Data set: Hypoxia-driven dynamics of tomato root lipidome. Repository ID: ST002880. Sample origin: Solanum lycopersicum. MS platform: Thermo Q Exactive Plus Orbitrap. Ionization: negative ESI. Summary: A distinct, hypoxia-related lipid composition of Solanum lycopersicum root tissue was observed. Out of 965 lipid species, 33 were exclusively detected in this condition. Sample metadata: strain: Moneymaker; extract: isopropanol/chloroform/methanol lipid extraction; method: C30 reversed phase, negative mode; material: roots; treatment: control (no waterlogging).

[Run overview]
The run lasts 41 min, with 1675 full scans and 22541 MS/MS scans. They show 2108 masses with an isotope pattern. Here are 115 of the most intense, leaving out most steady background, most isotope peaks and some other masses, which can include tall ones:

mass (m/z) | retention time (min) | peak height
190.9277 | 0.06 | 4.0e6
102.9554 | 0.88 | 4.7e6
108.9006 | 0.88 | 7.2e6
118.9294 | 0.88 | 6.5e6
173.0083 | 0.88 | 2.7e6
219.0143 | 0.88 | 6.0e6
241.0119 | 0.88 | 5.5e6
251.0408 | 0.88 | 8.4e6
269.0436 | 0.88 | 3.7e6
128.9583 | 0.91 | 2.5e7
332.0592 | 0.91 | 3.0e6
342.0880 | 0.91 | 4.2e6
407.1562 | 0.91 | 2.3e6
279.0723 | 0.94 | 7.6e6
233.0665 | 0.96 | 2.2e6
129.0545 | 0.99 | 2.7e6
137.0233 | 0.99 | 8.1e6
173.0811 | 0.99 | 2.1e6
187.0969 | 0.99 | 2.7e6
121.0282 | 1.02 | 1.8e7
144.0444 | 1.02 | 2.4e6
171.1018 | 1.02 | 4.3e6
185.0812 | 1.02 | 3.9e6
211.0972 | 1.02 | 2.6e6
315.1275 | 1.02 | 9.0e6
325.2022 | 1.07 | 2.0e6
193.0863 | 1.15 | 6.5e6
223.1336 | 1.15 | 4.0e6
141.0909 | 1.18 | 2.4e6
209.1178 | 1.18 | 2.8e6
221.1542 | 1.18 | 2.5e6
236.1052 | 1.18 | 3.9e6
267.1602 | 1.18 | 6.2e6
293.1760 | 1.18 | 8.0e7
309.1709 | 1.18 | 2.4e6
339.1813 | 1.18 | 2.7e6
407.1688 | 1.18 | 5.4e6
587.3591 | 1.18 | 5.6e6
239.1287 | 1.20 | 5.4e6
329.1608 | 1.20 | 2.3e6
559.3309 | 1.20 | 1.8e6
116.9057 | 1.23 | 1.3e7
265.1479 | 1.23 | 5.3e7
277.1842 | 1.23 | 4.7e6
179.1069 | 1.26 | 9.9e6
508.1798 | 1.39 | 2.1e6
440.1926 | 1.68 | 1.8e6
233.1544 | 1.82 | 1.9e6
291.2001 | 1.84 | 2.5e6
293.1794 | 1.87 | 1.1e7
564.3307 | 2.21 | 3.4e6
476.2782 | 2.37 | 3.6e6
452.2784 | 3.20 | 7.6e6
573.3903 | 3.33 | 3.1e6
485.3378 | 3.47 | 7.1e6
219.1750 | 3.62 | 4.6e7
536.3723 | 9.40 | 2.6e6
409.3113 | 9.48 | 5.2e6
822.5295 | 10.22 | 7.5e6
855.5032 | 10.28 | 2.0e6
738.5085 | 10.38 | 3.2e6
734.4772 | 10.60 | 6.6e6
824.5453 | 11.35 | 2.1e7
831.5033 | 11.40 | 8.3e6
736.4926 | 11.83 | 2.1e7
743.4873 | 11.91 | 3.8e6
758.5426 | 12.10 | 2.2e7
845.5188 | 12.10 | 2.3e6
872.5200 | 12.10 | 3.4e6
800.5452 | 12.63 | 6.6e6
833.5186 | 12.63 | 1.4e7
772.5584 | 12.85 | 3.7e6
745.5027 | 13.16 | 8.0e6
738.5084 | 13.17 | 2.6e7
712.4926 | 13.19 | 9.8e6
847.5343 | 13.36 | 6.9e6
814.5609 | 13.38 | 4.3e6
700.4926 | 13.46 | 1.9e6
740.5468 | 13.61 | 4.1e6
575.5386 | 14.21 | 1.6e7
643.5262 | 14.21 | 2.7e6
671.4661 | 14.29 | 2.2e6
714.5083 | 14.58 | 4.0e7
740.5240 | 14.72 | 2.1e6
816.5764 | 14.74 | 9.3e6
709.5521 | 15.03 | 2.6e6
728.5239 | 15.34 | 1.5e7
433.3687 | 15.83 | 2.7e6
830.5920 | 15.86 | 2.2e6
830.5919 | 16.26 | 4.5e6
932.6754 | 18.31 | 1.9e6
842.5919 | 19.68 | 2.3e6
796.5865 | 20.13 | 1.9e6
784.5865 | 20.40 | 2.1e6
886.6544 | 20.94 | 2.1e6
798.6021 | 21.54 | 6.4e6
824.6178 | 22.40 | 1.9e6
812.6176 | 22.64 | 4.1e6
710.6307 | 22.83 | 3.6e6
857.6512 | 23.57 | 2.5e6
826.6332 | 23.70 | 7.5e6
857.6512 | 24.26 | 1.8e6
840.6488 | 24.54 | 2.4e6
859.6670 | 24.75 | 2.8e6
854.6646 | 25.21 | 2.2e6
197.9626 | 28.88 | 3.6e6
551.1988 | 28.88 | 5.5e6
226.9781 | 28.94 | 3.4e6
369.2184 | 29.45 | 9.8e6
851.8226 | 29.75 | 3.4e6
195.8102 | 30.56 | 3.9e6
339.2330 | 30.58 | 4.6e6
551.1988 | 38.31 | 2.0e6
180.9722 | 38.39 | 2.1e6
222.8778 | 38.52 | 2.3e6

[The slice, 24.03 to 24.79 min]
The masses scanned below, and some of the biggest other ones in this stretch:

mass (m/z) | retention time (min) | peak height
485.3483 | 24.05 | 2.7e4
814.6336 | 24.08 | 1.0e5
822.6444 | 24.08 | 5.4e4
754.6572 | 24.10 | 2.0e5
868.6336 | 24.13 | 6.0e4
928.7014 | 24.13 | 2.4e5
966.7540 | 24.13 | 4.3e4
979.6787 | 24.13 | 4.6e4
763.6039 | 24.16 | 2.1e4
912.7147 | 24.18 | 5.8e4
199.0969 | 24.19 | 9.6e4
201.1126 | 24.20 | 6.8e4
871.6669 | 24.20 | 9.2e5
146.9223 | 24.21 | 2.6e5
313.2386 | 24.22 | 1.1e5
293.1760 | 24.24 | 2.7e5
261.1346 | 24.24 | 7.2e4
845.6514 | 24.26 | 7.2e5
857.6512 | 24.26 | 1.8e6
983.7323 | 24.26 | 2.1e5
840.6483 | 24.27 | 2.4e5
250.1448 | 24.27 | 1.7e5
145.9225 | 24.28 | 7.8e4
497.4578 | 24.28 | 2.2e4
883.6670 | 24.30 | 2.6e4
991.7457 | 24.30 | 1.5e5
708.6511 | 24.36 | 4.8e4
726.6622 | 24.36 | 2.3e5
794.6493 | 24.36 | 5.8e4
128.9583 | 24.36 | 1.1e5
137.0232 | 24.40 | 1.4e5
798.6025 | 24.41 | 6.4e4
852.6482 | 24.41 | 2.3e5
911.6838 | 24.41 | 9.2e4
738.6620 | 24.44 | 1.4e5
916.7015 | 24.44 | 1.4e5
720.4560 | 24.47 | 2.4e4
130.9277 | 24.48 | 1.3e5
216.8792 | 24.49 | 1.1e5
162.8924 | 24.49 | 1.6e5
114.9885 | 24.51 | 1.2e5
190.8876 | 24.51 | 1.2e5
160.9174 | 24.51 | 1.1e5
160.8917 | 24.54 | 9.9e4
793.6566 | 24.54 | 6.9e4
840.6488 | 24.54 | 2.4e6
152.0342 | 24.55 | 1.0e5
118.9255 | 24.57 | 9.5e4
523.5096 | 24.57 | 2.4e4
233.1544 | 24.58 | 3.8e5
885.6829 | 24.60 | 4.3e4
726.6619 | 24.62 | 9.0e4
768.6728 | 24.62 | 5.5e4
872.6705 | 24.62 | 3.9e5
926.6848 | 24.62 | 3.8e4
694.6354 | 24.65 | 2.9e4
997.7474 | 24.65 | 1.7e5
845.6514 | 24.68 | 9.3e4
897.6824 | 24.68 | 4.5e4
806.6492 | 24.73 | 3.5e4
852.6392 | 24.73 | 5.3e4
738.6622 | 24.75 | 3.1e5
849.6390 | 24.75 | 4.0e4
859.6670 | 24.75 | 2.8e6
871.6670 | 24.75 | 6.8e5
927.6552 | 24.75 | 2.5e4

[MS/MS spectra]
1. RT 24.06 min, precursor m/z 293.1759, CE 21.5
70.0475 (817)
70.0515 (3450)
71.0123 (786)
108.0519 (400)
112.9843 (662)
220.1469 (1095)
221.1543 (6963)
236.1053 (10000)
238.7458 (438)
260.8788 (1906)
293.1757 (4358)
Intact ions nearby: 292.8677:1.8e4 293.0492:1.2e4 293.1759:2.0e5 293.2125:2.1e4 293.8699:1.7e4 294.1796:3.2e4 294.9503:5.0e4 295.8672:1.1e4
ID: Best ion formula, uncertain: C17H25O4-. This spectrum alone may not be enough to confirm it. (p = 0.84).
Fragment ions: m/z 293.1757 C17H25O4- (precursor) | m/z 236.1053 C13H16O4-• | m/z 221.1543 C14H21O2- (C3H4O2 lost) | m/z 220.1469 C14H20O2-•

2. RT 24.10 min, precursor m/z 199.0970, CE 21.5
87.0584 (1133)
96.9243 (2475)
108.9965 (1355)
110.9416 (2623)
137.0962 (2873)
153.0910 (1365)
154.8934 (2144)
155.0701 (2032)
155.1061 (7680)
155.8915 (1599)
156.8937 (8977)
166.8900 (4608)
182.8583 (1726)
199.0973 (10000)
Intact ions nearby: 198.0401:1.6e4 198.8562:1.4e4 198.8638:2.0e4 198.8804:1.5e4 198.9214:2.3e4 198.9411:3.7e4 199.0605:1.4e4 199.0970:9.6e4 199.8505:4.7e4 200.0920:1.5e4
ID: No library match. Formula: undetermined. Mass differences fit CO2 to 155.1061. The spectrum may be mixed.

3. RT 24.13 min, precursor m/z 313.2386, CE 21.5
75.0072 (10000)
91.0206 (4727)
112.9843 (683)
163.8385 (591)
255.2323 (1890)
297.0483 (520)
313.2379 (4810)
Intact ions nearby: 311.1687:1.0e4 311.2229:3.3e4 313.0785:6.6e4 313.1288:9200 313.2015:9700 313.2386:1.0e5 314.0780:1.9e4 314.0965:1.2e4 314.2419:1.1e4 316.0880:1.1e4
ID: Likely formula C18H34O4 ([M-H]-, ion C18H33O4-). Much of the strong signal is not assigned to this ion.

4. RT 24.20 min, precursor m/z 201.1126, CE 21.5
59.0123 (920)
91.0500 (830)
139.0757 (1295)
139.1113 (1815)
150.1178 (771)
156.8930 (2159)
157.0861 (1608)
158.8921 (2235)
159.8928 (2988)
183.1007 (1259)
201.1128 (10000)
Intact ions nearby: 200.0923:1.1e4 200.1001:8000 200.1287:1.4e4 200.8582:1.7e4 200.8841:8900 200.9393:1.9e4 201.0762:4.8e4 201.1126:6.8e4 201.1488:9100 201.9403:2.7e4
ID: Likely formula C10H18O4 ([M-H]-, ion C10H17O4-). The spectrum may be mixed.

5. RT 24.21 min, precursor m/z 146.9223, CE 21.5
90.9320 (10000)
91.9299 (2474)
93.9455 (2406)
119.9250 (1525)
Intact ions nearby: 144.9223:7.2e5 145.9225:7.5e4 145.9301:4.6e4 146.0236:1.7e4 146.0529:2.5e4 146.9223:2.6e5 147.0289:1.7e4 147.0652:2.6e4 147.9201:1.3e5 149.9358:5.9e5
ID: Reads as inorganic or metal-containing ion. (p = 0.80)

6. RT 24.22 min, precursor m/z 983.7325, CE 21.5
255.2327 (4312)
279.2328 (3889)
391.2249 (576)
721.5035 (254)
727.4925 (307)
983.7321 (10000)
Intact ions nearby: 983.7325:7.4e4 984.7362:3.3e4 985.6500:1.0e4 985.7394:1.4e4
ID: Likely formula C56H105O11P ([M-H]-, ion C56H104O11P-). (p = 1.00).
Structure candidates for C56H105O11P [M-H]-, most likely first: CCCCCC=CCC=CCCCCCCCC(=O)OC(COC(=O)CCCCCCCCCCCCCCC)COP(=O)(O)OCC(CO)OC(=O)CCCCCCCCCCCCCCC: 0.11 | CCCCCC=CCC=CCCCCCCCC(=O)OCC(COP(=O)(O)OCC(CO)OC(=O)CCCCCCCCCCCCCCC)OC(=O)CCCCCCCCCCCCCCC: 0.09 | CCCCCC=CCC=CCCCCCCCC(=O)OC(COC(=O)CCCCCCCCCCCCCCC)COP(=O)(O)OCC(O)COC(=O)CCCCCCCCCCCCCCC (in silico): 0.07 | CCCCCC=CCC=CCCCCCCCC(=O)OC(COC(=O)CCCCCCCCCCCCC)COP(=O)(O)OCC(CO)OC(=O)CCCCCCCCCCCCCCCCC: 0.03 | not listed: 0.70
Fragment ions: m/z 983.7321 C56H104O11P- (precursor) | m/z 727.4925 C40H72O9P- | m/z 721.5035 C38H74O10P- | m/z 391.2249 C19H36O6P- | m/z 279.2328 C18H31O2- | m/z 255.2327 C16H31O2-

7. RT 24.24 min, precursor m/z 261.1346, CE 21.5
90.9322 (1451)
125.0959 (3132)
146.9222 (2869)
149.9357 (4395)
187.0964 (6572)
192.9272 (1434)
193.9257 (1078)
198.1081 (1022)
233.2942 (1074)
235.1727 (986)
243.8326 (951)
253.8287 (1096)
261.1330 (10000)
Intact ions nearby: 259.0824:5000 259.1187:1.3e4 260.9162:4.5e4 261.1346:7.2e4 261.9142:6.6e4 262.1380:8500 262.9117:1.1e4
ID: Ion formula C12H21O6-; adduct and structure open.

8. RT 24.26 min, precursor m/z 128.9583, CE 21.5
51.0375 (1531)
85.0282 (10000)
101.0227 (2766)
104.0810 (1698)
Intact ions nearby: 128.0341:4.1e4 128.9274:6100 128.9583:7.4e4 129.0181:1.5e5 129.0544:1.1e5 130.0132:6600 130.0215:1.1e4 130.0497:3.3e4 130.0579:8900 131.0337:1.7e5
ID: Reads as inorganic or metal-containing ion. A better scan would help confirm this. (p = 0.78) The spectrum may be mixed.

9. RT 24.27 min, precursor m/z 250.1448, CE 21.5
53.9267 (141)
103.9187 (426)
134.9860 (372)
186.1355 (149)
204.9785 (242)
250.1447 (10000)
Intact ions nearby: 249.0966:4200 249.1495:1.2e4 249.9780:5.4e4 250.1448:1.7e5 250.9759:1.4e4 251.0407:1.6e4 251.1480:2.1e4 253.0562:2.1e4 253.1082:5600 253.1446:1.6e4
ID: Reads as inorganic or metal-containing ion. A better scan would help confirm this. (p = 0.78)

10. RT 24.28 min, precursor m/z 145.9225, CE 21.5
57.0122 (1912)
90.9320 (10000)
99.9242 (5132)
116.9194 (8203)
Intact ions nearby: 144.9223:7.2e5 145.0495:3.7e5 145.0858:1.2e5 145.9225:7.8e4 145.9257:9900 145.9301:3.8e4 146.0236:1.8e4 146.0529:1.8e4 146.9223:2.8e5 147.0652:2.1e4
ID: Reads as inorganic or metal-containing ion. (p = 0.80) The spectrum may be mixed.

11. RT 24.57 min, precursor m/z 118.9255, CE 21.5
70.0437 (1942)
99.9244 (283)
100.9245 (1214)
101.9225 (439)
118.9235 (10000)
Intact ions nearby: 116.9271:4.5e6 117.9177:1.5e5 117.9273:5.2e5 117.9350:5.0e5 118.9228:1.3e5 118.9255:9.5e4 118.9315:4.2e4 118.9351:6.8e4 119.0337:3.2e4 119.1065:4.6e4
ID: Reads as inorganic or metal-containing ion. (p = 0.80) The spectrum may be mixed.

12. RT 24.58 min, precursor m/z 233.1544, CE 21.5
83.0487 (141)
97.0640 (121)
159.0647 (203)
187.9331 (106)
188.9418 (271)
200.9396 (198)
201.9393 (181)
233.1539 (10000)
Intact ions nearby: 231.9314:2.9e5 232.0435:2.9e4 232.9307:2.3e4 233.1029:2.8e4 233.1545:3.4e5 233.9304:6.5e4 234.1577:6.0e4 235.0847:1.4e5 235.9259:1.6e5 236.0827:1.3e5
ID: Reads as inorganic or metal-containing ion. A better scan would help confirm this. (p = 0.78)

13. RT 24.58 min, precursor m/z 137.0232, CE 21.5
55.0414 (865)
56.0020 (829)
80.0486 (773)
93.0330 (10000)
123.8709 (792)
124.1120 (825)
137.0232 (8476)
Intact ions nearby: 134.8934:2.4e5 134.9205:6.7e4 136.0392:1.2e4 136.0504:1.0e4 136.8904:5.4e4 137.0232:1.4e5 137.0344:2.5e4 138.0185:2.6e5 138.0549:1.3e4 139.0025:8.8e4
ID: Reads as inorganic or metal-containing ion. A better scan would help confirm this. (p = 0.78)

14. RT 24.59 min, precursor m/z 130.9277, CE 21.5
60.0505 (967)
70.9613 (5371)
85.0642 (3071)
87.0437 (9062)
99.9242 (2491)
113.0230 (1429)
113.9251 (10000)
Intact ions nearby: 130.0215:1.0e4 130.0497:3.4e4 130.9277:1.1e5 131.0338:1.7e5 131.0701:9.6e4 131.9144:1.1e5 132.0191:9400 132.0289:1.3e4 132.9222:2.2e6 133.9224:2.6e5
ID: Reads as inorganic or metal-containing ion. (p = 0.80) The spectrum may be mixed.

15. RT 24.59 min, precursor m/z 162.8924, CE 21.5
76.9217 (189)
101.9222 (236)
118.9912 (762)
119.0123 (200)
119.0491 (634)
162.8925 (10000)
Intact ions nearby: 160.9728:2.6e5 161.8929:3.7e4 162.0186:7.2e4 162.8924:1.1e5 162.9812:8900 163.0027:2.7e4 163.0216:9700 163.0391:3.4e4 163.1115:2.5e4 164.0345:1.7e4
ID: Reads as inorganic or metal-containing ion. A better scan would help confirm this. (p = 0.78)

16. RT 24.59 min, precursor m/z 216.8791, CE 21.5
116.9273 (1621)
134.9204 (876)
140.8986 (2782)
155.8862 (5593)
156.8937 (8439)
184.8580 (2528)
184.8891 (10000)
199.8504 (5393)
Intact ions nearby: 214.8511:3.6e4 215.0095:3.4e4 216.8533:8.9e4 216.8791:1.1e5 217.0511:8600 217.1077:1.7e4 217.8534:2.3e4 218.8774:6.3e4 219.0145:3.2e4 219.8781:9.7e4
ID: Reads as inorganic or metal-containing ion. (p = 0.80) The spectrum may be mixed.

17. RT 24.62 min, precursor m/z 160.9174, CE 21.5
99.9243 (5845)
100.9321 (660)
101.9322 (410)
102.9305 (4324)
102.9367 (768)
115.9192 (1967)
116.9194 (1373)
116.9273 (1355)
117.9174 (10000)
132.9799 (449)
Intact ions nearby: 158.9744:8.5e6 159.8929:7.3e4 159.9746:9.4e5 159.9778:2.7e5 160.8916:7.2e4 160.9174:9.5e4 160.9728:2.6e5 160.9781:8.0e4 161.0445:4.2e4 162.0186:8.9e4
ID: Reads as inorganic or metal-containing ion. (p = 0.80) The spectrum may be mixed.

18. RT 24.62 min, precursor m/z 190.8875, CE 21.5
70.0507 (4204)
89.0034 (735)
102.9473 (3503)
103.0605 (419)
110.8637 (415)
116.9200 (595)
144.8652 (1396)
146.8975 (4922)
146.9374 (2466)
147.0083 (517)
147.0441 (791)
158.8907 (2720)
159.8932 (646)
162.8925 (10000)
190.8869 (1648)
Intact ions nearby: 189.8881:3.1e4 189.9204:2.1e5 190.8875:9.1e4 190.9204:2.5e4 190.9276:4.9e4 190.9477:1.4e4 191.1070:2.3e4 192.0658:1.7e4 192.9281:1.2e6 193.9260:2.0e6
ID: Reads as inorganic or metal-containing ion. (p = 0.80) The spectrum may be mixed.

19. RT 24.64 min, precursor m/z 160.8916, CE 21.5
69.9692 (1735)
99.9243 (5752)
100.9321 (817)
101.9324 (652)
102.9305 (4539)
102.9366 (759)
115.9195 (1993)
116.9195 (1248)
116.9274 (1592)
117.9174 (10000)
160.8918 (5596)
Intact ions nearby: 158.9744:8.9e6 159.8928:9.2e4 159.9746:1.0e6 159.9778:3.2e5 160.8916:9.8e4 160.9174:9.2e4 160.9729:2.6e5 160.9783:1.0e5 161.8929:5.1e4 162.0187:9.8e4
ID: Reads as inorganic or metal-containing ion. (p = 0.80) The spectrum may be mixed.

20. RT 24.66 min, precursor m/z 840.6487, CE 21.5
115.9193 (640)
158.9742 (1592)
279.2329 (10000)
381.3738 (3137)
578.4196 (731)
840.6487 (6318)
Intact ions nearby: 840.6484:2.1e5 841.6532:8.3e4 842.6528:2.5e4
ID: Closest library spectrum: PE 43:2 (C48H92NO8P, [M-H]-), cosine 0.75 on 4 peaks; too weak to name it. Formula: undetermined.

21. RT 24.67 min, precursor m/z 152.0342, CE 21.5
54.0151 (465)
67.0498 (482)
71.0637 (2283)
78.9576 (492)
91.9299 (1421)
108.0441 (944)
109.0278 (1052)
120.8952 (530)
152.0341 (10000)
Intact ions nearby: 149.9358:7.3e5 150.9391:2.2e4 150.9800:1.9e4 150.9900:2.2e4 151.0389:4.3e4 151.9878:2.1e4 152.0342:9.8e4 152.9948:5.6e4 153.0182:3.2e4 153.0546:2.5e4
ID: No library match. Formula: undetermined. Mass differences fit HNCO to 109.0278, CO2 to 108.0441.

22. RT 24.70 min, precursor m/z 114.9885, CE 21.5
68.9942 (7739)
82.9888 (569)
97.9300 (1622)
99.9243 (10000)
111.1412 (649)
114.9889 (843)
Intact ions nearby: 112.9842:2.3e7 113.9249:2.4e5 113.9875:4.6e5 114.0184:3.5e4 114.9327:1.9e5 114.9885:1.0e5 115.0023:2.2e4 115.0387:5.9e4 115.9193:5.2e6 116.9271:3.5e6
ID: Reads as inorganic or metal-containing ion. A better scan would help confirm this. (p = 0.78) The spectrum may be mixed.

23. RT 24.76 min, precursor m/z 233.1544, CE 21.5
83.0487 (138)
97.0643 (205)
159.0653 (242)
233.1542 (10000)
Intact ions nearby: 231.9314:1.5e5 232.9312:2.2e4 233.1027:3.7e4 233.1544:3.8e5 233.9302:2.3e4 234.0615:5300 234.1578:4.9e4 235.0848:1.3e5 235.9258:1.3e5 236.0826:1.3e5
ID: Reads as inorganic or metal-containing ion. A better scan would help confirm this. (p = 0.78)

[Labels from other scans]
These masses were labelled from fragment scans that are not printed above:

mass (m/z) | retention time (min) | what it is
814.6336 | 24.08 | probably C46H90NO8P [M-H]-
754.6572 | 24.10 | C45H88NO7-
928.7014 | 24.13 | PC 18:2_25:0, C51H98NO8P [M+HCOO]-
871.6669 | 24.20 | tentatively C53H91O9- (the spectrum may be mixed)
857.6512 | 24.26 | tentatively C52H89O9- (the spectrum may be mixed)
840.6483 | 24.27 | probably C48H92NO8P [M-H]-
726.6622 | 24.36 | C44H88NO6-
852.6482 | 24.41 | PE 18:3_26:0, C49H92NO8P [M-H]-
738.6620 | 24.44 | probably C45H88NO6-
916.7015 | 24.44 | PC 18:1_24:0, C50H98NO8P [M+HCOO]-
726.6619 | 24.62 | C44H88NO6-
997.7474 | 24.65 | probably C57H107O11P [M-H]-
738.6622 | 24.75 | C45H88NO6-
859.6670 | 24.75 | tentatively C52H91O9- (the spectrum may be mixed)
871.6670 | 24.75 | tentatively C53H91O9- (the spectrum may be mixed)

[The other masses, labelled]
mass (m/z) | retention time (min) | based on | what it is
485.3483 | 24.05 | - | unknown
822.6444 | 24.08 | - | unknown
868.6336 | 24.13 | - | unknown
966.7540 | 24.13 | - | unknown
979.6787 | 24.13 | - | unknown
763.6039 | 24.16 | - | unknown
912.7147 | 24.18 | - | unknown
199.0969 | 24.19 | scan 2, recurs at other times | unknown (perhaps background, or a peak's tail)
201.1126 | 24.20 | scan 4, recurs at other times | probably C10H18O4 [M-H]- (the spectrum may be mixed) (perhaps background, or a peak's tail)
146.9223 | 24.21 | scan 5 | probably an inorganic or metal-containing ion
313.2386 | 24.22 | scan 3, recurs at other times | probably C18H34O4 [M-H]- (the spectrum may be mixed) (perhaps background, or a peak's tail)
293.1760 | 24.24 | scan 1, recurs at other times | tentatively C17H25O4- (perhaps background, or a peak's tail)
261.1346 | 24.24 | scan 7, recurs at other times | probably C12H21O6- (perhaps background, or a peak's tail)
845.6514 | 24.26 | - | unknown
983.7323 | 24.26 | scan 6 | probably C56H105O11P [M-H]-
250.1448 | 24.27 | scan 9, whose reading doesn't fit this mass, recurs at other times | unknown (perhaps background, or a peak's tail)
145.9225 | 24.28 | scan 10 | probably an inorganic or metal-containing ion
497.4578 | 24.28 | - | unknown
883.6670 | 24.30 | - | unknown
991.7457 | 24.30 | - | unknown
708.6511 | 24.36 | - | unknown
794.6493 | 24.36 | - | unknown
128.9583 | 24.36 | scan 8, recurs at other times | probably an inorganic or metal-containing ion (perhaps background, or a peak's tail)
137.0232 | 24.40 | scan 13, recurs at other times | probably an inorganic or metal-containing ion (perhaps background, or a peak's tail)
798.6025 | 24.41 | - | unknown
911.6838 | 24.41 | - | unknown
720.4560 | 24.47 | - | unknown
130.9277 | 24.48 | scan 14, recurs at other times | probably an inorganic or metal-containing ion (perhaps background, or a peak's tail)
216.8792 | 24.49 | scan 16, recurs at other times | probably an inorganic or metal-containing ion (perhaps background, or a peak's tail)
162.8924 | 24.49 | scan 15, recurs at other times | probably an inorganic or metal-containing ion (perhaps background, or a peak's tail)
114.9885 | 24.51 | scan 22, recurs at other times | probably an inorganic or metal-containing ion (perhaps background, or a peak's tail)
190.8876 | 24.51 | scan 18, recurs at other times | probably an inorganic or metal-containing ion (perhaps background, or a peak's tail)
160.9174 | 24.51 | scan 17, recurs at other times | probably an inorganic or metal-containing ion (perhaps background, or a peak's tail)
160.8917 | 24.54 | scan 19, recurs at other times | probably an inorganic or metal-containing ion (perhaps background, or a peak's tail)
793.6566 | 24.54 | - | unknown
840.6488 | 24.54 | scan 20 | unknown
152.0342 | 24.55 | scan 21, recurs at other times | unknown (perhaps background, or a peak's tail)
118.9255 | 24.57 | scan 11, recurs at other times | probably an inorganic or metal-containing ion (perhaps background, or a peak's tail)
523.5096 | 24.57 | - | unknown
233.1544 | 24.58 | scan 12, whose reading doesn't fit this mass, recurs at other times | unknown (perhaps background, or a peak's tail)
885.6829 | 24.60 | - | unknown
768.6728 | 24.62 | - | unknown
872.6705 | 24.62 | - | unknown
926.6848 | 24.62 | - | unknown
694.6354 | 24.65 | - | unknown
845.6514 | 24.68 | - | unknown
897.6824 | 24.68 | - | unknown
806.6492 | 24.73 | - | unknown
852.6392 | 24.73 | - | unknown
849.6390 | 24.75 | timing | probably [M+Cl]- of the molecule that gives 859.6670 (tentatively C51H90O7)
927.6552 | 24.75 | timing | probably [M+HCOO+HCOONa]- of the molecule that gives 859.6670 (tentatively C51H90O7)

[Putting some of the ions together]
- At 24.75 min, 3 masses probably come from one molecule, C51H90O7: 859.6670 [M+HCOO]-, 849.6390 [M+Cl]- and 927.6552 [M+HCOO+HCOONa]-.